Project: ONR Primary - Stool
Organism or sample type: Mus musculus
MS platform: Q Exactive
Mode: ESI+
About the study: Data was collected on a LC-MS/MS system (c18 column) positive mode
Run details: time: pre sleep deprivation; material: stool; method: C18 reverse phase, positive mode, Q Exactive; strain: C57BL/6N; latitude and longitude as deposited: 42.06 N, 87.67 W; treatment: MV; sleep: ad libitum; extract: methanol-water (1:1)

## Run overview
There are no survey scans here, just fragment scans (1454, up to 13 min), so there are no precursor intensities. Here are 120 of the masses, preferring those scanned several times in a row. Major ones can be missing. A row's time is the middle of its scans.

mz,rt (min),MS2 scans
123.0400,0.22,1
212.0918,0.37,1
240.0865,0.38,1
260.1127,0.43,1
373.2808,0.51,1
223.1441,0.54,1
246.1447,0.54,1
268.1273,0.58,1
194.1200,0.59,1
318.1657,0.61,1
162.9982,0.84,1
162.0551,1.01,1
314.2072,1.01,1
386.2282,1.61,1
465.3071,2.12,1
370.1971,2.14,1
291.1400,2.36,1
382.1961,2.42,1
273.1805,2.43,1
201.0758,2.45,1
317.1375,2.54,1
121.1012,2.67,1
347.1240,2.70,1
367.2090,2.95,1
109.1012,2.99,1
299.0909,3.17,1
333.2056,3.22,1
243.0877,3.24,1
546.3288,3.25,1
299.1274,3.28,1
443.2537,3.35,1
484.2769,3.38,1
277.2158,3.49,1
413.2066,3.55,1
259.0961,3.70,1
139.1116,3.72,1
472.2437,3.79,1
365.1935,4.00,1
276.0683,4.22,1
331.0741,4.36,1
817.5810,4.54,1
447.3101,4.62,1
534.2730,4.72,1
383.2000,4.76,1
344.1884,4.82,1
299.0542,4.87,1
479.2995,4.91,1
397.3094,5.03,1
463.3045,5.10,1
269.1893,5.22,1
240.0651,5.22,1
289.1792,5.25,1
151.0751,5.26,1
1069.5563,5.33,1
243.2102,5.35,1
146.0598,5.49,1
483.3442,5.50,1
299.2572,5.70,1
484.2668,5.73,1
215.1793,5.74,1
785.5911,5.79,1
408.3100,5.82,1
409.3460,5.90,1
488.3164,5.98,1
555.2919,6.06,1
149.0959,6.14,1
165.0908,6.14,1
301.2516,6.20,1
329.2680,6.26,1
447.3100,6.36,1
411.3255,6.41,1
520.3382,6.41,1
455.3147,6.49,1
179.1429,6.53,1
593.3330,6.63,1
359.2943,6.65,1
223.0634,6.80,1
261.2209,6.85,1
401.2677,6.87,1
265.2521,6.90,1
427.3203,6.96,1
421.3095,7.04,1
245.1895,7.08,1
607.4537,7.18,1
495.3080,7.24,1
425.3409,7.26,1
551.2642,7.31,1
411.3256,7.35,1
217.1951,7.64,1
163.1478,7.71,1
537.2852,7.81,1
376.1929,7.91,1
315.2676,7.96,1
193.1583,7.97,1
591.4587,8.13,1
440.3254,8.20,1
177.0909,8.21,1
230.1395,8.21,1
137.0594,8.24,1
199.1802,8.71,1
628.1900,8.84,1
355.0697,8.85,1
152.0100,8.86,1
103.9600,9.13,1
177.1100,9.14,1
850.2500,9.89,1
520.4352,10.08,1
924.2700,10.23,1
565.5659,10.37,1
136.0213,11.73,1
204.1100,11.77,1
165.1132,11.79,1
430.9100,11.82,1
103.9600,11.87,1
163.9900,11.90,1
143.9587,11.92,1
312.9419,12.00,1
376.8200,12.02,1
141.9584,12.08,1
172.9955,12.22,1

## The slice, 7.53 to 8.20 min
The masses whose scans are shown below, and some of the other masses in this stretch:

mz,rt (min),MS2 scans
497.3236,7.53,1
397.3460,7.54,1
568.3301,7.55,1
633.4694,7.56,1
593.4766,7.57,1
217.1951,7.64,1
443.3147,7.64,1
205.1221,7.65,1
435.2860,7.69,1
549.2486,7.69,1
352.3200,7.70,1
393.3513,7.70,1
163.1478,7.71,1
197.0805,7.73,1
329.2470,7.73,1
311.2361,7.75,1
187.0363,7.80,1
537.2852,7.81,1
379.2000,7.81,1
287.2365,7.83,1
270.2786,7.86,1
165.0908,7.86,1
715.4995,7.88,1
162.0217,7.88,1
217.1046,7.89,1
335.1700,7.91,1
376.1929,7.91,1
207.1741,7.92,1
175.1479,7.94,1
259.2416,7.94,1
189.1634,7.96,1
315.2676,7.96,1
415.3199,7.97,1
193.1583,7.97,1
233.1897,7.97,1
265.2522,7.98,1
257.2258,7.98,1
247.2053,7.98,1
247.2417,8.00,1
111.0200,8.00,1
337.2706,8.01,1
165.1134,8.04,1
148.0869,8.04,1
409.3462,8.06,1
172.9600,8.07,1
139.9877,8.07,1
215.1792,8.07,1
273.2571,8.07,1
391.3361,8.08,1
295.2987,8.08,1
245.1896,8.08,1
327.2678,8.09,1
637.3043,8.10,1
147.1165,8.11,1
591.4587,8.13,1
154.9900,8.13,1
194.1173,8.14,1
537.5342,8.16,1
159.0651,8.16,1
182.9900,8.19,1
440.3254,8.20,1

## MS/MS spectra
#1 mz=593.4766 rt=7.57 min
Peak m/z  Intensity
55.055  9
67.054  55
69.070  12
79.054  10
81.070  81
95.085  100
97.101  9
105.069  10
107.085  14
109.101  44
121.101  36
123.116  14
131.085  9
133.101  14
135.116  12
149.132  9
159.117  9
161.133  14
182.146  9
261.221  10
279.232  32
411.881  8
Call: Ion formula C36H65O6+; adduct and structure open. Estimated probability 0.99.
Peaks:
- 55.055 = C4H7+
- 67.054 = C5H7+
- 69.070 = C5H9+
- 79.054 = C6H7+
- 81.070 = C6H9+
- 95.085 = C7H11+
- 97.101 = C7H13+
- 105.069 = C8H9+
- 107.085 = C8H11+
- 109.101 = C8H13+
- 121.101 = C9H13+
- 123.116 = C9H15+
- 131.085 = C10H11+
- 133.101 = C10H13+
- 135.116 = C10H15+
- 149.132 = C11H17+
- 159.117 = C12H15+
- 161.133 = C12H17+
- 261.221 = C18H29O+
- 279.232 = C18H31O2+

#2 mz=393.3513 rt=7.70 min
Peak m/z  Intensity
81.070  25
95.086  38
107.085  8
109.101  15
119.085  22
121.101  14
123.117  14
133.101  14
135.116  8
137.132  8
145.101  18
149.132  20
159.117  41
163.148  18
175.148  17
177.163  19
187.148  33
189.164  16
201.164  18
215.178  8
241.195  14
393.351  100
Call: Ion formula C29H45+; adduct and structure open. Estimated probability 1.00.
Peaks:
- 81.070 = C6H9+
- 95.086 = C7H11+
- 107.085 = C8H11+
- 109.101 = C8H13+
- 119.085 = C9H11+
- 121.101 = C9H13+
- 123.117 = C9H15+
- 133.101 = C10H13+
- 135.116 = C10H15+
- 137.132 = C10H17+
- 145.101 = C11H13+
- 149.132 = C11H17+
- 159.117 = C12H15+
- 163.148 = C12H19+
- 175.148 = C13H19+
- 177.163 = C13H21+
- 187.148 = C14H19+
- 189.164 = C14H21+
- 201.164 = C15H21+ loss of C14H24
- 215.178 = C16H23+ loss of C13H22
- 241.195 = C18H25+ loss of C11H20
- 393.351 = C29H45+ precursor

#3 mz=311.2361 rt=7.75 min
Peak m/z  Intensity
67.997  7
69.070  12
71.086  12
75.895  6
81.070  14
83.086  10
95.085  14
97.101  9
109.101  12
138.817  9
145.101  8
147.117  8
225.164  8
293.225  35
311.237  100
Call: Ion formula C22H31O+; adduct and structure open. Estimated probability 0.97.
Peaks:
- 69.070 = C5H9+
- 71.086 = C5H11+
- 81.070 = C6H9+
- 83.086 = C6H11+
- 95.085 = C7H11+
- 97.101 = C7H13+
- 109.101 = C8H13+
- 145.101 = C11H13+ loss of C11H18O
- 147.117 = C11H15+ loss of C11H16O
- 225.164 = C17H21+ loss of C5H10O
- 293.225 = C22H29+ loss of H2O
- 311.237 = C22H31O+ precursor

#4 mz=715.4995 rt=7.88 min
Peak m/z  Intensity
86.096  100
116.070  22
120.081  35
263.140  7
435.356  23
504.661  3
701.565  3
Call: Likely formula C40H66N4O7 ([M+H]+, ion C40H67N4O7+). Estimated probability 0.94.
Peaks:
- 86.096 = C5H12N+
- 116.070 = C5H10NO2+
- 120.081 = C8H10N+
- 435.356 = C26H47N2O3+

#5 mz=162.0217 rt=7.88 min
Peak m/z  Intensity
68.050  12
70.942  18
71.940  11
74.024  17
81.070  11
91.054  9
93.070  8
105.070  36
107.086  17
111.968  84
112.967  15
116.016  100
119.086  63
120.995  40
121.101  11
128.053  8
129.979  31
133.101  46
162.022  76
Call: Ion formula C5H8NO3S+; adduct and structure open.

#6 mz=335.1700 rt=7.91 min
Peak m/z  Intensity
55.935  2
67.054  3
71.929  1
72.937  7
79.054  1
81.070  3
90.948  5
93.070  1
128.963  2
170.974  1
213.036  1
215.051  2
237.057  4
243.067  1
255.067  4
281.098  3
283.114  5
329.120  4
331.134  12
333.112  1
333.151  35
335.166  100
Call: By mass alone: 81.070 C6H9+, 67.054 C5H7+. No formula scored well. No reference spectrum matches.

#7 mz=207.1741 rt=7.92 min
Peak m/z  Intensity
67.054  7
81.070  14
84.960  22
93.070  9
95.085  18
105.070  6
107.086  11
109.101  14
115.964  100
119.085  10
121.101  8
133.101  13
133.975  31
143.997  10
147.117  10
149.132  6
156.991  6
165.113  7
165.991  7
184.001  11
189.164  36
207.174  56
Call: Likely formula C14H22O ([M+H]+, ion C14H23O+).

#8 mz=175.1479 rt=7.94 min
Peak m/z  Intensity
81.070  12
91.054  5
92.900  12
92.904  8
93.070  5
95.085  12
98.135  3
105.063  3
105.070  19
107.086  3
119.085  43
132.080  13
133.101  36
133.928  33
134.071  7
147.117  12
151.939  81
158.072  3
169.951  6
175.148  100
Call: Ion formula C13H19+; adduct and structure open.

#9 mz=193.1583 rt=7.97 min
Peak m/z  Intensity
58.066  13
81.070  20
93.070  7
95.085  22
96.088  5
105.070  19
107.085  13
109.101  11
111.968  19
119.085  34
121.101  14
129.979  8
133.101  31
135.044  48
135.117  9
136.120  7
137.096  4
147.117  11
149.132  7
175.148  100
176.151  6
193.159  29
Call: Likely formula C13H20O ([M+H]+, ion C13H21O+). Estimated probability 0.79.
Peaks:
- 81.070 = C6H9+ loss of C7H12O
- 93.070 = C7H9+ loss of C6H12O
- 95.085 = C7H11+ loss of C6H10O
- 105.070 = C8H9+ loss of C5H12O
- 107.085 = C8H11+ loss of C5H10O
- 109.101 = C8H13+ loss of C5H8O
- 119.085 = C9H11+ loss of C4H10O
- 121.101 = C9H13+ loss of C4H8O
- 133.101 = C10H13+ loss of C3H8O
- 135.117 = C10H15+ loss of C3H6O
- 147.117 = C11H15+ loss of C2H6O
- 149.132 = C11H17+ loss of C2H4O
- 175.148 = C13H19+ loss of H2O
- 193.159 = C13H21O+ precursor

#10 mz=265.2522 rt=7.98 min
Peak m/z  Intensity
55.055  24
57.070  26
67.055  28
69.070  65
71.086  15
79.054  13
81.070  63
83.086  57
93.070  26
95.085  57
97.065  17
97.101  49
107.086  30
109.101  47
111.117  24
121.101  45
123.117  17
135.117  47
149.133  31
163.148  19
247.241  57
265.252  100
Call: FA 18:1, C18H34O2, [M+H-H2O]+ (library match).
Peaks:
- 55.055 = C4H7+
- 57.070 = C4H9+
- 67.055 = C5H7+ loss of C13H26O
- 69.070 = C5H9+ loss of C13H24O
- 71.086 = C5H11+ loss of C13H22O
- 79.054 = C6H7+ loss of C12H26O
- 81.070 = C6H9+ loss of C12H24O
- 83.086 = C6H11+ loss of C12H22O
- 93.070 = C7H9+ loss of C11H24O
- 95.085 = C7H11+ loss of C11H22O
- 97.065 = C6H9O+ loss of C12H24
- 97.101 = C7H13+ loss of C11H20O
- 107.086 = C8H11+ loss of C10H22O
- 109.101 = C8H13+ loss of C10H20O
- 111.117 = C8H15+ loss of C10H18O
- 121.101 = C9H13+ loss of C9H20O
- 123.117 = C9H15+ loss of C9H18O
- 135.117 = C10H15+ loss of C8H18O
- 149.133 = C11H17+ loss of C7H16O
- 163.148 = C12H19+ loss of C6H14O
- 247.241 = C18H31+ loss of H2O
- 265.252 = C18H33O+ precursor

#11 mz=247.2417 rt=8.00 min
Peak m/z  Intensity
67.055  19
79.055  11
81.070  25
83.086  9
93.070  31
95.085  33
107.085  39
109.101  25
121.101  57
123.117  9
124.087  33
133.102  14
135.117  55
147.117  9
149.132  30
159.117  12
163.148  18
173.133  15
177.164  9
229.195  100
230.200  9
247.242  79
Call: Comes out with scan 10, and together they fit one molecule, C18H34O2, as [M+H-H2O]+ there and [M+H-2H2O]+ here. The ion is then C18H31+.
Peaks:
- 67.055 = C5H7+ loss of C13H24
- 79.055 = C6H7+ loss of C12H24
- 81.070 = C6H9+ loss of C12H22
- 83.086 = C6H11+ loss of C12H20
- 93.070 = C7H9+ loss of C11H22
- 95.085 = C7H11+ loss of C11H20
- 107.085 = C8H11+ loss of C10H20
- 109.101 = C8H13+ loss of C10H18
- 121.101 = C9H13+ loss of C9H18
- 123.117 = C9H15+ loss of C9H16
- 133.102 = C10H13+ loss of C8H18
- 135.117 = C10H15+ loss of C8H16
- 147.117 = C11H15+ loss of C7H16
- 149.132 = C11H17+ loss of C7H14
- 163.148 = C12H19+ loss of C6H12
- 177.164 = C13H21+ loss of C5H10
- 247.242 = C18H31+ precursor

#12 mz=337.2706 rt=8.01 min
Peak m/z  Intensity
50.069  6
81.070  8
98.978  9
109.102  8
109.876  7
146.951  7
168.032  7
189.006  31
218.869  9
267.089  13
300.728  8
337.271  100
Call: By mass alone: 109.102 C8H13+, 81.070 C6H9+. No formula scored well. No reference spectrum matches.

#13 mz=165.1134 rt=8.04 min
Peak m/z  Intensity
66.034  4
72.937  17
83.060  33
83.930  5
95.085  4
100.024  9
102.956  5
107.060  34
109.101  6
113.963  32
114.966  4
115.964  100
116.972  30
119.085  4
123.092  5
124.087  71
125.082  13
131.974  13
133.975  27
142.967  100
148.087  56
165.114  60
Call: Ion formula probably C8H13N4+. Much of the strong signal is not assigned to this ion.

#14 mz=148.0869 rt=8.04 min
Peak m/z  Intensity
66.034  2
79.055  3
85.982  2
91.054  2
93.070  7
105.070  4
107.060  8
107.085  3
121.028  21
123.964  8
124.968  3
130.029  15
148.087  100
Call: Ion formula probably C8H10N3+.

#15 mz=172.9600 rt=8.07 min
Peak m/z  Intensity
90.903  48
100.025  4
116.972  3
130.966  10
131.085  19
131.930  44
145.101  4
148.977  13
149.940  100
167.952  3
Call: Reads as inorganic or metal-containing ion. Estimated probability 0.80.

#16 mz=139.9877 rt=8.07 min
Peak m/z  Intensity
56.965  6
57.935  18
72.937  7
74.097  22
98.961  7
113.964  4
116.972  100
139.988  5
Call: Reads as inorganic or metal-containing ion. Estimated probability 0.80.

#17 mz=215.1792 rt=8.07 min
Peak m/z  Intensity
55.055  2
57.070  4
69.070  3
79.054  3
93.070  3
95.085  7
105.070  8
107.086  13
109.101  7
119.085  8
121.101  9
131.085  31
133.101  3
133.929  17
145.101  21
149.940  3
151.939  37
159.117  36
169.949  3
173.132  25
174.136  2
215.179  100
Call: Ion formula C16H23+; adduct and structure open. Estimated probability 1.00.
Peaks:
- 55.055 = C4H7+ loss of C12H16
- 57.070 = C4H9+ loss of C12H14
- 69.070 = C5H9+ loss of C11H14
- 79.054 = C6H7+ loss of C10H16
- 93.070 = C7H9+ loss of C9H14
- 95.085 = C7H11+ loss of C9H12
- 105.070 = C8H9+ loss of C8H14
- 107.086 = C8H11+ loss of C8H12
- 109.101 = C8H13+ loss of C8H10
- 119.085 = C9H11+ loss of C7H12
- 121.101 = C9H13+ loss of C7H10
- 131.085 = C10H11+ loss of C6H12
- 133.101 = C10H13+ loss of C6H10
- 145.101 = C11H13+ loss of C5H10
- 159.117 = C12H15+ loss of C4H8
- 173.132 = C13H17+ loss of C3H6
- 215.179 = C16H23+ precursor

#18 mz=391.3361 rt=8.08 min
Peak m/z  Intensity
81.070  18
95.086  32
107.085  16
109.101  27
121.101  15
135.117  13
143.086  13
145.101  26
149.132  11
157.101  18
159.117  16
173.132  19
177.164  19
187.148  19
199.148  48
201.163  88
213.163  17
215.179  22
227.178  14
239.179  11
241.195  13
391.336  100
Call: Ion formula probably C29H43+. Another ion of the same compound would help confirm this. Estimated probability 0.77.
Peaks:
- 81.070 = C6H9+
- 95.086 = C7H11+
- 107.085 = C8H11+
- 109.101 = C8H13+
- 121.101 = C9H13+
- 135.117 = C10H15+
- 143.086 = C11H11+
- 145.101 = C11H13+
- 149.132 = C11H17+
- 157.101 = C12H13+
- 159.117 = C12H15+
- 173.132 = C13H17+
- 177.164 = C13H21+
- 187.148 = C14H19+
- 199.148 = C15H19+ loss of C14H24
- 201.163 = C15H21+ loss of C14H22
- 213.163 = C16H21+ loss of C13H22
- 215.179 = C16H23+ loss of C13H20
- 227.178 = C17H23+ loss of C12H20
- 239.179 = C18H23+ loss of C11H20
- 241.195 = C18H25+ loss of C11H18
- 391.336 = C29H43+ precursor

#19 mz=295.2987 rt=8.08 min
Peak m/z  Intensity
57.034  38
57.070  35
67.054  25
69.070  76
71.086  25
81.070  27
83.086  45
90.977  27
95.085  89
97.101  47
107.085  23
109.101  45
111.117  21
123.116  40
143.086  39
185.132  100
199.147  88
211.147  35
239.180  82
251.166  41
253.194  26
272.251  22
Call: Ion formula probably C20H39O+. The call may need more than this one scan. Estimated probability 0.67.
Peaks:
- 57.034 = C3H5O+
- 57.070 = C4H9+
- 67.054 = C5H7+
- 69.070 = C5H9+
- 71.086 = C5H11+
- 81.070 = C6H9+
- 83.086 = C6H11+
- 95.085 = C7H11+
- 97.101 = C7H13+ loss of C13H26O
- 107.085 = C8H11+
- 109.101 = C8H13+ loss of C12H26O
- 111.117 = C8H15+ loss of C12H24O
- 123.116 = C9H15+ loss of C11H24O

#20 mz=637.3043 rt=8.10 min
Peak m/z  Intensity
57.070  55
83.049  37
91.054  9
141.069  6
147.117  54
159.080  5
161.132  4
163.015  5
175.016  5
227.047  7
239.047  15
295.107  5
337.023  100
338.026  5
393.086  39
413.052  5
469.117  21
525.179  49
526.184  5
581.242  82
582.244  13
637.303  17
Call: Ion formula probably C33H51O8P2+. Estimated probability 0.66.
Candidates for C33H50O8P2 [M+H]+, with the chance of each:
- CC(C)(C)c1ccc(OP2(=O)OCC3(CO2)COP(=O)(Oc2ccc(C(C)(C)C)cc2C(C)(C)C)OC3)c(C(C)(C)C)c1 (49%)
- other (51%)
Peaks:
- 57.070 = C4H9+
- 83.049 = C5H7O+
- 91.054 = C7H7+
- 141.069 = C11H9+
- 147.117 = C11H15+
- 159.080 = C11H11O+
- 161.132 = C12H17+
- 163.015 = C5H8O4P+
- 175.016 = C6H8O4P+
- 227.047 = C10H12O4P+
- 239.047 = C11H12O4P+
- 295.107 = C8H25O7P2+
- 337.023 = C11H15O8P2+
- 393.086 = C15H23O8P2+
- 469.117 = C21H27O8P2+ loss of C12H24
- 525.179 = C25H35O8P2+ loss of C8H16
- 581.242 = C29H43O8P2+ loss of C4H8
- 637.303 = C33H51O8P2+ precursor

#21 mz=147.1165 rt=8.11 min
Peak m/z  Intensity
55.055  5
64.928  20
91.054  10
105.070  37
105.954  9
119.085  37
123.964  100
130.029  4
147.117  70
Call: Ion formula probably C11H15+.

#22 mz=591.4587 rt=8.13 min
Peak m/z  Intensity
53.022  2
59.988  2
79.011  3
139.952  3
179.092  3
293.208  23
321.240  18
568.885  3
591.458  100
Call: Ion formula probably C34H64NaO6+. Estimated probability 0.66.
Candidates for C34H64O6 [M+Na]+, with the chance of each:
- 4,7-di(nonanoyloxy)heptyl nonanoate, CCCCCCCCC(=O)OCCCC(CCCOC(=O)CCCCCCCC)OC(=O)CCCCCCCC (10%)
- other (90%)
Peaks:
- 179.092 = C7H15O5+
- 293.208 = C16H30NaO3+
- 321.240 = C18H34NaO3+
- 591.458 = C34H64NaO6+ precursor

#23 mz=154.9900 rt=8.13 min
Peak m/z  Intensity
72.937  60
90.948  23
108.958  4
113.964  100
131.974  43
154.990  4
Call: Reads as inorganic or metal-containing ion. Estimated probability 0.80.

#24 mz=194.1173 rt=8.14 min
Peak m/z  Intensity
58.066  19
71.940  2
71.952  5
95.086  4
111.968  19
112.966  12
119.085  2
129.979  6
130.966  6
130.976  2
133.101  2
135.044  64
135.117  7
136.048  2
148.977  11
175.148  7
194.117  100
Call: [M]+ of C11H16NO2; best candidate, uncertain: (4-carboxyphenyl)methyl-trimethylazanium, C[N+](C)(C)Cc1ccc(C(=O)O)cc1. Estimated probability 0.52.
Candidates for C11H16NO2 [M]+, with the chance of each:
- (4-carboxyphenyl)methyl-trimethylazanium, C[N+](C)(C)Cc1ccc(C(=O)O)cc1 (52%)
- other (48%)
Peaks:
- 58.066 = C3H8N+ loss of C8H8O2
- 95.086 = C7H11+ loss of C4H5NO2
- 135.044 = C8H7O2+ loss of C3H9N
- 135.117 = C10H15+ loss of CHNO2
- 194.117 = C11H16NO2+ precursor

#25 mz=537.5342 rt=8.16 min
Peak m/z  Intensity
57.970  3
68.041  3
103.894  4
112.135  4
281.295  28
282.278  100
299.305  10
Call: [M+H]+ of C34H68N2O2; probably N-[2-(hexadecanoylamino)ethyl]hexadecanamide, CCCCCCCCCCCCCCCC(=O)NCCNC(=O)CCCCCCCCCCCCCCC or a near isomer. Estimated probability 0.72. Likely class: Fatty Acyls.
Peaks:
- 281.295 = C18H37N2+
- 282.278 = C18H36NO+
- 299.305 = C18H39N2O+

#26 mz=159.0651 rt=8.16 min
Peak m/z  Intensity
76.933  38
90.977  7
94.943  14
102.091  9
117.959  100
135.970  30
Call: Reads as inorganic or metal-containing ion. Estimated probability 0.80.

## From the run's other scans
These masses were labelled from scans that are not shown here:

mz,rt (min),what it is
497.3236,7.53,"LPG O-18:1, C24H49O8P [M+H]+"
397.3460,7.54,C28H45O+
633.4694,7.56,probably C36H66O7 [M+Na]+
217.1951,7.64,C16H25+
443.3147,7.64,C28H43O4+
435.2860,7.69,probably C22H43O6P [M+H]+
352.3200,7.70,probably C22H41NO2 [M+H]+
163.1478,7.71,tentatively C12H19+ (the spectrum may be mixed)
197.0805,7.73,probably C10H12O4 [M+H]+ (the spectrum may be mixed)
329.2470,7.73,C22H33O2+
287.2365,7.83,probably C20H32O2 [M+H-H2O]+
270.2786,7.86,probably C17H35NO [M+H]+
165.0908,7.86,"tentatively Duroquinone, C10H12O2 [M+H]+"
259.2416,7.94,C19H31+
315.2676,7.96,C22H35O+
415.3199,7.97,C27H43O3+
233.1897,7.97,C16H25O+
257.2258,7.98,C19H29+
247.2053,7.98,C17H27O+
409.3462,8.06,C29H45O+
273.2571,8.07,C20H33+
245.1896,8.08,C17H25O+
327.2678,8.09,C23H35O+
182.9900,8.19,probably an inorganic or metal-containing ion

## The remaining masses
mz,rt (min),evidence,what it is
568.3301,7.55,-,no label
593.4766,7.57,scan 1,C36H65O6+
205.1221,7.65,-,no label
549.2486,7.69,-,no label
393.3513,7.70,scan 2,C29H45+
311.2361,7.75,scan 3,C22H31O+
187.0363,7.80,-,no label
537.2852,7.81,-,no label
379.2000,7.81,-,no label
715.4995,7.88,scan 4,probably C40H66N4O7 [M+H]+
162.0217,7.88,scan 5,probably C5H8NO3S+
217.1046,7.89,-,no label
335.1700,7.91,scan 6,no label
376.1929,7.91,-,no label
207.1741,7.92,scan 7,probably C14H22O [M+H]+
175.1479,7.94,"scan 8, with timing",probably [M+H-H2O]+ of the molecule that gives 193.1583 (C13H20O)
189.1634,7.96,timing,probably [M+H-H2O]+ of the molecule that gives 207.1741 (C14H22O)
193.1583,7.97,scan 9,probably C13H20O [M+H]+
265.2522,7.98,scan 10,"putatively FA 18:1, C18H34O2 [M+H-H2O]+"
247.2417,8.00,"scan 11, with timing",probably [M+H-2H2O]+ of the molecule that gives 265.2522 (putatively FA 18:1)
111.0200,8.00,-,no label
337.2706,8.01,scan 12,no label
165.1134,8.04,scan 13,tentatively C8H13N4+ (the spectrum may be mixed)
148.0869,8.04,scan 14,tentatively C8H10N3+
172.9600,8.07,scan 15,probably an inorganic or metal-containing ion
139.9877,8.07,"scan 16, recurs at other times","probably an inorganic or metal-containing ion (perhaps background, or a peak's tail)"
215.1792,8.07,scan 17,C16H23+
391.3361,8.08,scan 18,tentatively C29H43+
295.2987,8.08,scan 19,tentatively C20H39O+
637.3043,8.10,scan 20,tentatively C33H51O8P2+
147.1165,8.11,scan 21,tentatively C11H15+
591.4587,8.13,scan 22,tentatively C34H64NaO6+
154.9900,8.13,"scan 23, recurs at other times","probably an inorganic or metal-containing ion (perhaps background, or a peak's tail)"
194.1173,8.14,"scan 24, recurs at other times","tentatively (4-carboxyphenyl)methyl-trimethylazanium, C11H16NO2 [M]+, usually a lab contaminant (perhaps background, or a peak's tail)"
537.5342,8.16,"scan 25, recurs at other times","likely N-[2-(hexadecanoylamino)ethyl]hexadecanamide or an isomer, C34H68N2O2 [M+H]+, usually a lab contaminant (perhaps background, or a peak's tail)"
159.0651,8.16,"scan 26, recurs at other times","probably an inorganic or metal-containing ion (perhaps background, or a peak's tail)"
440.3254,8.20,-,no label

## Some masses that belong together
- At 7.92 min, 2 masses probably come from one molecule, C14H22O: 207.1741 [M+H]+ and 189.1634 [M+H-H2O]+.
- At 7.97 min, 2 masses probably come from one molecule, C13H20O: 193.1583 [M+H]+ and 175.1479 [M+H-H2O]+.
- At 7.98 min, 2 masses probably come from one molecule, putatively FA 18:1 (C18H34O2): 265.2522 [M+H-H2O]+ and 247.2417 [M+H-2H2O]+.